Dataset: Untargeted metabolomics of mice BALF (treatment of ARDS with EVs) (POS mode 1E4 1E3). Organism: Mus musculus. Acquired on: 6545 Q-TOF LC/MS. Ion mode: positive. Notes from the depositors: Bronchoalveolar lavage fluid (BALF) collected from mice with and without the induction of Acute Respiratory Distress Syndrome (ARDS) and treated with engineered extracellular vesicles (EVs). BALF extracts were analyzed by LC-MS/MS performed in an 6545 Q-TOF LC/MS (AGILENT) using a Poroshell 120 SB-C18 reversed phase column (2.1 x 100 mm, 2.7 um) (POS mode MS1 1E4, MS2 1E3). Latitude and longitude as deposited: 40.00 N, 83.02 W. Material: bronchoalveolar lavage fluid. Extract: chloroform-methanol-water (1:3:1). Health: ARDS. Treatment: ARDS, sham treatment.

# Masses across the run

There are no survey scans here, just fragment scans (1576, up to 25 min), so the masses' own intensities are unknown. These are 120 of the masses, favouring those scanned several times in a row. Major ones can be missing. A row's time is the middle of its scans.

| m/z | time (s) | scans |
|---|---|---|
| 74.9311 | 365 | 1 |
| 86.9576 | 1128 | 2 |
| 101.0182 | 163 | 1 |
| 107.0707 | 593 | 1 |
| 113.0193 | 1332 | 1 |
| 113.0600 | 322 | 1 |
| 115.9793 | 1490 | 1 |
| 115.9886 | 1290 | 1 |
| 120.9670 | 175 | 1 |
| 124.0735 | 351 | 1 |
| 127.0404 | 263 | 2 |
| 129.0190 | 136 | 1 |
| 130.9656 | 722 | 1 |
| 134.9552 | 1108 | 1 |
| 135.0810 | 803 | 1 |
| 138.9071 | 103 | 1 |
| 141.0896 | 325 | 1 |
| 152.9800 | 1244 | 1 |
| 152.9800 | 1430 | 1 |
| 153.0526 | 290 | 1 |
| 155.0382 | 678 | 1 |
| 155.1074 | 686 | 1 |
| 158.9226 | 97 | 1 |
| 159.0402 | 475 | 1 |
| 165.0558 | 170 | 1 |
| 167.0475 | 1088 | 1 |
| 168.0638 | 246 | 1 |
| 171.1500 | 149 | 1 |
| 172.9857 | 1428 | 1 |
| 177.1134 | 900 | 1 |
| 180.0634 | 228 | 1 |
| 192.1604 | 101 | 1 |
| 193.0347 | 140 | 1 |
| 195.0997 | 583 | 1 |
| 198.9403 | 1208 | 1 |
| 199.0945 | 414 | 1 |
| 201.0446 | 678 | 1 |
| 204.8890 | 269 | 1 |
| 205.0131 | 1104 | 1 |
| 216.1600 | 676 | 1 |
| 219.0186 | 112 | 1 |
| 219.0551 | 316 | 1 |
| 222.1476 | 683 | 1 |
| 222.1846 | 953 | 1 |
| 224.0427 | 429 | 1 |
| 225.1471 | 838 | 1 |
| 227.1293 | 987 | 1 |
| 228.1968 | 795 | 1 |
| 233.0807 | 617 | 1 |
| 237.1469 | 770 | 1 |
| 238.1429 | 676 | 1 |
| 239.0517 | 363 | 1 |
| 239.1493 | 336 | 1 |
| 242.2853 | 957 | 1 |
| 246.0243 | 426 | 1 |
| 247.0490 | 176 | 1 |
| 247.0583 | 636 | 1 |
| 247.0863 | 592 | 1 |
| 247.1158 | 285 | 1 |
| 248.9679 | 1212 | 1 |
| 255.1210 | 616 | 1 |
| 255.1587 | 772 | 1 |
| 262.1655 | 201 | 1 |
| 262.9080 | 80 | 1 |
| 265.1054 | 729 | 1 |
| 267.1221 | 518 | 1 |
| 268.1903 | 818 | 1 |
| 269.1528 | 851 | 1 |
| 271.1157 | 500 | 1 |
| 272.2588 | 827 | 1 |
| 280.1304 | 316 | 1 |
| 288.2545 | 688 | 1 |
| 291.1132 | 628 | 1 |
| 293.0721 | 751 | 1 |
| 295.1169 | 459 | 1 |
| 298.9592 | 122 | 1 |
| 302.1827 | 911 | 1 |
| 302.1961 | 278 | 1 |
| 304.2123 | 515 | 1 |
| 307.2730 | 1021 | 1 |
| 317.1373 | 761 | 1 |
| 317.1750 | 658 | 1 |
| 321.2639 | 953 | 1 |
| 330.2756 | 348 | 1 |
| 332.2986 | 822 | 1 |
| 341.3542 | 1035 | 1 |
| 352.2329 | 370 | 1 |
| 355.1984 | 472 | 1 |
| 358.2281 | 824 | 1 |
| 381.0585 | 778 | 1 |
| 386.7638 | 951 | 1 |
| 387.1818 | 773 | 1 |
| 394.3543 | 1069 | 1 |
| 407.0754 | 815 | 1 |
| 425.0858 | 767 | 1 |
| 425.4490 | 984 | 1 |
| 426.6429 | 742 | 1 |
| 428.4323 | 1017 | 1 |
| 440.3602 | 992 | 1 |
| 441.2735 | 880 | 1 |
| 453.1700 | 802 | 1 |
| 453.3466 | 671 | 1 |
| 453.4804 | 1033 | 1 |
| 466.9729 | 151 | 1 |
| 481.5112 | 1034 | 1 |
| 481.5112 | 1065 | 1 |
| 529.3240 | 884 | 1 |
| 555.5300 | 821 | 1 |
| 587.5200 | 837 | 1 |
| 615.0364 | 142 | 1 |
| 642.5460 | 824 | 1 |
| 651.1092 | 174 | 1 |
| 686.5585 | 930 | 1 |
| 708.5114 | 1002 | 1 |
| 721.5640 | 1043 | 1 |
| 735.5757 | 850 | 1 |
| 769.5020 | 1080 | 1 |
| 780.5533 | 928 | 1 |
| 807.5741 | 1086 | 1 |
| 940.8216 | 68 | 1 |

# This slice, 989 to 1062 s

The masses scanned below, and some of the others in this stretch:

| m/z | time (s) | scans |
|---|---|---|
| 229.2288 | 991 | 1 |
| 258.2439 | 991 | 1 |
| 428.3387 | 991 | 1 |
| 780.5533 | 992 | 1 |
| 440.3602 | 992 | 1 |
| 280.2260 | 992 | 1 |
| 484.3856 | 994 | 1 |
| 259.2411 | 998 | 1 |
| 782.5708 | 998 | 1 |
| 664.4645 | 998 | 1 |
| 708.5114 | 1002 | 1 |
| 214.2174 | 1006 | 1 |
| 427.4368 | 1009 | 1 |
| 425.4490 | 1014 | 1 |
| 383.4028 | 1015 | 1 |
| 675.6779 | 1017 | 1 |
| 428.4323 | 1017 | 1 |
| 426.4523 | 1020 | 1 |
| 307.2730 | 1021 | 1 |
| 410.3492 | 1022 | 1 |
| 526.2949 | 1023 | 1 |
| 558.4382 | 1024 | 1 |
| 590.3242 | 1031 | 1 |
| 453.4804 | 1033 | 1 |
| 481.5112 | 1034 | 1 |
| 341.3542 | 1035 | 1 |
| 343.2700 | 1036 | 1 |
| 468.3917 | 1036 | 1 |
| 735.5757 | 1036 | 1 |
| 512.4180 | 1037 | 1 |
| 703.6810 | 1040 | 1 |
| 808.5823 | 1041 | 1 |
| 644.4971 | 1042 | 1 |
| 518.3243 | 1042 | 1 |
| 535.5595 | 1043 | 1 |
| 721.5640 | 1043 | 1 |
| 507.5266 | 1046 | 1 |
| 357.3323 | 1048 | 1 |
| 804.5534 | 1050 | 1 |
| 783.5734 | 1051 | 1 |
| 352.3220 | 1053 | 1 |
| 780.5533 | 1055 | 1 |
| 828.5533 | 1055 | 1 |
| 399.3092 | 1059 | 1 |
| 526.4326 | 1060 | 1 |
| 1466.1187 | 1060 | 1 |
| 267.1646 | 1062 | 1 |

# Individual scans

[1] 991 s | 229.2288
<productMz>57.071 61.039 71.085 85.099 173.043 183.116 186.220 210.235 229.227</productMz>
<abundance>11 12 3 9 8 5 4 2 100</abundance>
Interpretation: Ion formula C13H29N2O+; adduct and structure open. This scan alone may not settle the call.

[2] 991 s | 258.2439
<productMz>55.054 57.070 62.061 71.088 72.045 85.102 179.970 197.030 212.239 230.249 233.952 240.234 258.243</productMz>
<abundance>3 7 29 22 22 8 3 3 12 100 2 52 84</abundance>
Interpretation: Likely formula C15H31NO2 ([M+H]+, ion C15H32NO2+). This scan alone may not settle the call.
Annotated peaks: 258.243 = C15H32NO2+ (precursor) | 230.249 = C14H32NO+ (loss of CO) | 85.102 = C6H13+ | 72.045 = C3H6NO+ | 57.070 = C4H9+

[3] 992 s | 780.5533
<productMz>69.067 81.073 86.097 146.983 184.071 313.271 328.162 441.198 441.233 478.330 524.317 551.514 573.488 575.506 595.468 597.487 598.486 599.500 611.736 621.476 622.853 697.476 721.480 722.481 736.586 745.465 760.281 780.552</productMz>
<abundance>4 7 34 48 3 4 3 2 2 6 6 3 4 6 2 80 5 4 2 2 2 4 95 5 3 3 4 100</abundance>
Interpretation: Likely formula C42H80NO8P ([M+Na]+, ion C42H80NNaO8P+).
Annotated peaks: 780.552 = C42H80NNaO8P+ (precursor) | 721.480 = C39H71NaO8P+ (loss of C3H9N) | 575.506 = C37H67O4+ | 478.330 = C24H49NO6P+ | 146.983 = C2H5NaO4P+ | 86.097 = C5H12N+

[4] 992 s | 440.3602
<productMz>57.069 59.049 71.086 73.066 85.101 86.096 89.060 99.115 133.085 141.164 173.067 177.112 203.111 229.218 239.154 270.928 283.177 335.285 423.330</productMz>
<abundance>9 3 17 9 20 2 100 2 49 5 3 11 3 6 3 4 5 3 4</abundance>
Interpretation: Tentatively CCCCCCCCCCOCCOCCOCCOCCOCCOCCO or a related isomer (C22H46O7, [M+NH4]+).
Annotated peaks: 423.330 = C22H47O7+ (loss of NH3) | 177.112 = C8H17O4+ | 141.164 = C10H21+ | 133.085 = C6H13O3+ | 89.060 = C4H9O2+ | 85.101 = C6H13+ | 73.066 = C4H9O+ | 71.086 = C5H11+

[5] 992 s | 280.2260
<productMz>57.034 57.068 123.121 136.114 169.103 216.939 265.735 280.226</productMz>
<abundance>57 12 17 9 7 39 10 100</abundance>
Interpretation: Elutes with scan 2, and together they fit one molecule, C15H31NO2, as [M+H]+ there and [M+Na]+ here. The ion is then C15H31NNaO2+.

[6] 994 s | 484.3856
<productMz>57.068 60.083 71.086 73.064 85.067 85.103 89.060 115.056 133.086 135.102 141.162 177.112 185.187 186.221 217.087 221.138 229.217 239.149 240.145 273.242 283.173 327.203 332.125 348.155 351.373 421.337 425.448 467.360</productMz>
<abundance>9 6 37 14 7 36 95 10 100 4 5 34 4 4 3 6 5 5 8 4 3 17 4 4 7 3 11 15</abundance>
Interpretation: Tentatively CCCCCCCCCCOCCOCCOCCOCCOCCOCCOCCO or a related isomer (C24H50O8, [M+NH4]+).
Annotated peaks: 467.360 = C24H51O8+ (loss of NH3) | 327.203 = C14H31O8+ | 240.145 = C9H22NO6+ | 239.149 = C10H23O6+ | 229.217 = C14H29O2+ | 221.138 = C10H21O5+ | 177.112 = C8H17O4+ | 133.086 = C6H13O3+ | 89.060 = C4H9O2+ | 73.064 = C4H9O+ | 71.086 = C5H11+

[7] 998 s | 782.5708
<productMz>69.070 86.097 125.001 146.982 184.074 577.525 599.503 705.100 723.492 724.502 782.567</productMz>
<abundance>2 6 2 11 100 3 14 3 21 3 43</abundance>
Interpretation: Ion formula C42H82NNaO8P+; adduct and structure open.
Annotated peaks: 782.567 = C42H82NNaO8P+ (precursor) | 723.492 = C39H73NaO8P+ (loss of C3H9N) | 146.982 = C2H5NaO4P+ | 86.097 = C5H12N+

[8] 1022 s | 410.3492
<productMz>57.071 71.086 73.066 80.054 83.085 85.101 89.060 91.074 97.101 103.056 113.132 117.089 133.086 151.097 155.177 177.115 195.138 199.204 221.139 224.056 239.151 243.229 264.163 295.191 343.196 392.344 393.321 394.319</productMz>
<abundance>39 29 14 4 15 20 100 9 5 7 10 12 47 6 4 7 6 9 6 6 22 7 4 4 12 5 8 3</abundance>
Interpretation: Likely formula C21H44O6 ([M+NH4]+, ion C21H48NO6+). Likely class: Organooxygen compounds.
Annotated peaks: 393.321 = C21H45O6+ (loss of NH3) | 195.138 = C12H19O2+ | 151.097 = C6H15O4+ | 113.132 = C8H17+ | 97.101 = C7H13+ | 85.101 = C6H13+ | 83.085 = C6H11+ | 71.086 = C5H11+
Candidates for C21H44O6 [M+NH4]+, with the chance of each: 0.44 2-[2-[2-[2-(2-undecoxyethoxy)ethoxy]ethoxy]ethoxy]ethanol, CCCCCCCCCCCOCCOCCOCCOCCOCCO | 0.07 CCCCCCCC(C)CCOCCOCCOCCOCCOCCO | 0.05 CCCCCCC(C)CCCOCCOCCOCCOCCOCCO | 0.05 CCCCCCCCC(C)COCCOCCOCCOCCOCCO | 0.04 CC(C)CCCCCCCCOCCOCCOCCOCCOCCO | 0.35 none of these

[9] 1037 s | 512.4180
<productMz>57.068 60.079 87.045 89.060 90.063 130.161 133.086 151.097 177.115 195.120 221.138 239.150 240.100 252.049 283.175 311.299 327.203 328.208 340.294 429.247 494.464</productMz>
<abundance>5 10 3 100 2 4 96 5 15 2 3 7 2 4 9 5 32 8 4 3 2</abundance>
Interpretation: Likely formula C26H54O8 ([M+NH4]+, ion C26H58NO8+).
Annotated peaks: 327.203 = C14H31O8+ | 283.175 = C12H27O7+ | 239.150 = C10H23O6+ | 177.115 = C11H15NO+• | 151.097 = C6H15O4+ | 133.086 = C6H13O3+ | 89.060 = C4H9O2+

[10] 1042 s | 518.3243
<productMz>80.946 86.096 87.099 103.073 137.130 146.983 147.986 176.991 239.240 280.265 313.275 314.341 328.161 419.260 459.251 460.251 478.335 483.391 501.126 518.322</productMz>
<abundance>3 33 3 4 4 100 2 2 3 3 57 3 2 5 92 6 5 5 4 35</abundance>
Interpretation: Ion formula C24H50NNaO7P+; adduct and structure open. Likely class: Glycerophospholipids.
Annotated peaks: 518.322 = C24H50NNaO7P+ (precursor) | 459.251 = C21H41NaO7P+ (loss of C3H9N) | 313.275 = C19H37O3+ | 86.096 = C5H12N+

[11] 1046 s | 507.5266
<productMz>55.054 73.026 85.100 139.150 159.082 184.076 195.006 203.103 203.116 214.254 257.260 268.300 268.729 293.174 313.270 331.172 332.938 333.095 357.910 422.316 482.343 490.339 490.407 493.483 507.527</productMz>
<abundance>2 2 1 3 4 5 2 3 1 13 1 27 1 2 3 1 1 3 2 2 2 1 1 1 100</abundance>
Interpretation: Ranked ion formulas (unconfirmed): C33H67N2O+, score 0.31.

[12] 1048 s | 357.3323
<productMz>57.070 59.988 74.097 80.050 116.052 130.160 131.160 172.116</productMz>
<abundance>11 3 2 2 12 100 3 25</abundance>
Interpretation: Likely formula C21H44N2S ([M+H]+, ion C21H45N2S+).
Annotated peaks: 172.116 = C9H18NS+ | 130.160 = C8H20N+ | 116.052 = C5H10NS+ | 57.070 = C4H9+
Candidates for C21H44N2S [M+H]+, with the chance of each: 0.22 CCCCCCCCCCCCNC(=S)N(CCCC)CCCC (in silico) | 0.78 none of these

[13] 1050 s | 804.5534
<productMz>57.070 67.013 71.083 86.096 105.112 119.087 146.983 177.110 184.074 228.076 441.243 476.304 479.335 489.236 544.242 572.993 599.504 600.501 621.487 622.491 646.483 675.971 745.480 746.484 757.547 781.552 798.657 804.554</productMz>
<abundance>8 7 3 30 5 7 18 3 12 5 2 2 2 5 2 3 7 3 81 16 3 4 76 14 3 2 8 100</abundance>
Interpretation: Ion formula C44H80NNaO8P+; adduct and structure open.
Annotated peaks: 804.554 = C44H80NNaO8P+ (precursor) | 745.480 = C41H71NaO8P+ (loss of C3H9N) | 489.236 = C25H39NaO6P+ | 228.076 = C8H16NNaO3P+ | 146.983 = C2H5NaO4P+ | 86.096 = C5H12N+ | 57.070 = C4H9+

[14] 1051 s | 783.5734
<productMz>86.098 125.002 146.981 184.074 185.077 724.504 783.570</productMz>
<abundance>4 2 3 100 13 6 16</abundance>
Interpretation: Best ion formula, uncertain: C42H82NNaO8P+. Likely class: Glycerophospholipids. What was isolated is the M+1 isotope of that ion.

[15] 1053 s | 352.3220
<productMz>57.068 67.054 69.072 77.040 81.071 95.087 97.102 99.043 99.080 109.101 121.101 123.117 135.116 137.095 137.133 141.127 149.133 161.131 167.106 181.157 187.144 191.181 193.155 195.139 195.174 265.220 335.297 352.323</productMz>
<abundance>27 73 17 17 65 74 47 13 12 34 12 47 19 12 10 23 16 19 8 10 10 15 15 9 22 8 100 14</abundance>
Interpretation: Best ion formula, uncertain: C22H42NO2+. This scan alone may not settle the call.

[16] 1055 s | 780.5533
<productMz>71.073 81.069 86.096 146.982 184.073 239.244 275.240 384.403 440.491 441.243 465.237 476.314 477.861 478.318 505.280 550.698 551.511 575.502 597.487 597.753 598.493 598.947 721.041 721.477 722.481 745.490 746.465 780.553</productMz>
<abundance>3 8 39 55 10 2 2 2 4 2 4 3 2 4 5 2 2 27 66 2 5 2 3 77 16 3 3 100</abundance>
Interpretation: Likely formula C42H80NO8P ([M+Na]+, ion C42H80NNaO8P+). Likely class: Glycerophospholipids.
Annotated peaks: 780.553 = C42H80NNaO8P+ (precursor) | 721.477 = C39H71NaO8P+ (loss of C3H9N) | 465.237 = C23H39NaO6P+ | 146.982 = C2H5NaO4P+ | 86.096 = C5H12N+ | 81.069 = C6H9+

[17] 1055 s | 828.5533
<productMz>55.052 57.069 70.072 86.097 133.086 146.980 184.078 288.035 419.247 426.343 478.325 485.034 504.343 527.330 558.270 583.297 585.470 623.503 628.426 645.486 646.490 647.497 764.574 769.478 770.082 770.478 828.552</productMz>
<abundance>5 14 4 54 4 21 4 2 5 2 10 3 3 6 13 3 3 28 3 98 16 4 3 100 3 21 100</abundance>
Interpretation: Likely formula C46H80NO8P ([M+Na]+, ion C46H80NNaO8P+).
Annotated peaks: 828.552 = C46H80NNaO8P+ (precursor) | 769.478 = C43H71NaO8P+ (loss of C3H9N) | 558.270 = C29H44NaO7P+• | 527.330 = C32H48O4P+ | 478.325 = C22H50NNaO6P+ | 86.097 = C5H12N+

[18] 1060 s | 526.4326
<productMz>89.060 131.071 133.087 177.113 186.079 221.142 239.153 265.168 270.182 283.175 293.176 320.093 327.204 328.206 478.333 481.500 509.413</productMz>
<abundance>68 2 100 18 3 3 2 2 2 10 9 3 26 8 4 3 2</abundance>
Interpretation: Likely formula C27H56O8 ([M+NH4]+, ion C27H60NO8+). Likely class: Organooxygen compounds.
Annotated peaks: 283.175 = C12H27O7+
Candidates for C27H56O8 [M+NH4]+, with the chance of each: 0.19 CCCCCCCCCCCCCOCCOCCOCCOCCOCCOCCOCCO | 0.10 CCCCCCCCCCCC(C)OCCOCCOCCOCCOCCOCCOCCO (in silico) | 0.71 none of these

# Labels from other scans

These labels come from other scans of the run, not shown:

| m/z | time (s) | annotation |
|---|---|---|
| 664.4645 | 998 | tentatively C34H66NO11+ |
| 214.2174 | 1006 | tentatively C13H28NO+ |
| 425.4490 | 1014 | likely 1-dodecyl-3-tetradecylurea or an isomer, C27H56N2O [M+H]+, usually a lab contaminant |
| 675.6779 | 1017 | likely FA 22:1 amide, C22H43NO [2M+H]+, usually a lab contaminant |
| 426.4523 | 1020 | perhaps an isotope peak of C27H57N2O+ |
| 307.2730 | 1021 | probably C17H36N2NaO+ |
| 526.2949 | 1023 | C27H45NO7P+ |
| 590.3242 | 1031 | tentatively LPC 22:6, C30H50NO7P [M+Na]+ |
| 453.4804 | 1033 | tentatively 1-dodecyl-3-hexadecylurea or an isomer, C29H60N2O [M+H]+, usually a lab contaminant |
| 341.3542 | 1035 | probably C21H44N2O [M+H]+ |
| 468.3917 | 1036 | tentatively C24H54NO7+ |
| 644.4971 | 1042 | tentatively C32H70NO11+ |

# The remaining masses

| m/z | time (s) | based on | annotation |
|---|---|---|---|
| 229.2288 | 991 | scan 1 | probably C13H29N2O+ |
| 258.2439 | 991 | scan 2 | probably C15H31NO2 [M+H]+ |
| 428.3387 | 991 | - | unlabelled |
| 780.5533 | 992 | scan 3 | probably C42H80NO8P [M+Na]+ |
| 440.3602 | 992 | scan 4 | tentatively CCCCCCCCCCOCCOCCOCCOCCOCCOCCO or an isomer, C22H46O7 [M+NH4]+, usually a lab contaminant |
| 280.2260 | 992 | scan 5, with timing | probably [M+Na]+ of the molecule that gives 258.2439 (C15H31NO2) |
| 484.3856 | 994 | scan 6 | tentatively CCCCCCCCCCOCCOCCOCCOCCOCCOCCOCCO or an isomer, C24H50O8 [M+NH4]+, usually a lab contaminant |
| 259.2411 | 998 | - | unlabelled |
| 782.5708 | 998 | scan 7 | C42H82NNaO8P+ |
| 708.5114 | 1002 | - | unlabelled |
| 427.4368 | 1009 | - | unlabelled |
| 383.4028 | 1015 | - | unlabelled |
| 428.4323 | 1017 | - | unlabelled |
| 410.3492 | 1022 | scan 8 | probably C21H44O6 [M+NH4]+ |
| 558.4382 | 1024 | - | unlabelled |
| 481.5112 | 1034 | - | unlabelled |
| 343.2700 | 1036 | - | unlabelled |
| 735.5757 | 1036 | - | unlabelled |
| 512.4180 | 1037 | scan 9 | probably C26H54O8 [M+NH4]+ |
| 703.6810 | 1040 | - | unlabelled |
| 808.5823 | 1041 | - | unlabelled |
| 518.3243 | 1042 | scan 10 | C24H50NNaO7P+ |
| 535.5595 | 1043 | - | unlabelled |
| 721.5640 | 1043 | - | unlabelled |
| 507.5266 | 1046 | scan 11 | unlabelled |
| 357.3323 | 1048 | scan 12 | probably C21H44N2S [M+H]+ |
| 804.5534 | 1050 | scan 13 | C44H80NNaO8P+ |
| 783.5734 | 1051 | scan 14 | perhaps an isotope peak of C42H82NNaO8P+ |
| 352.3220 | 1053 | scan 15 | tentatively C22H42NO2+ |
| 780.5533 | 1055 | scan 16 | probably C42H80NO8P [M+Na]+ |
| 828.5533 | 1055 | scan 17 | probably C46H80NO8P [M+Na]+ |
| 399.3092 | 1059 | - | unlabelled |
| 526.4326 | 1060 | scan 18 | probably C27H56O8 [M+NH4]+ |
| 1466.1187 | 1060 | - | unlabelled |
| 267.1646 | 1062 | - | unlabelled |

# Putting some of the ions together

- At 991 s, 2 masses probably come from one molecule, C15H31NO2: 258.2439 [M+H]+ and 280.2260 [M+Na]+.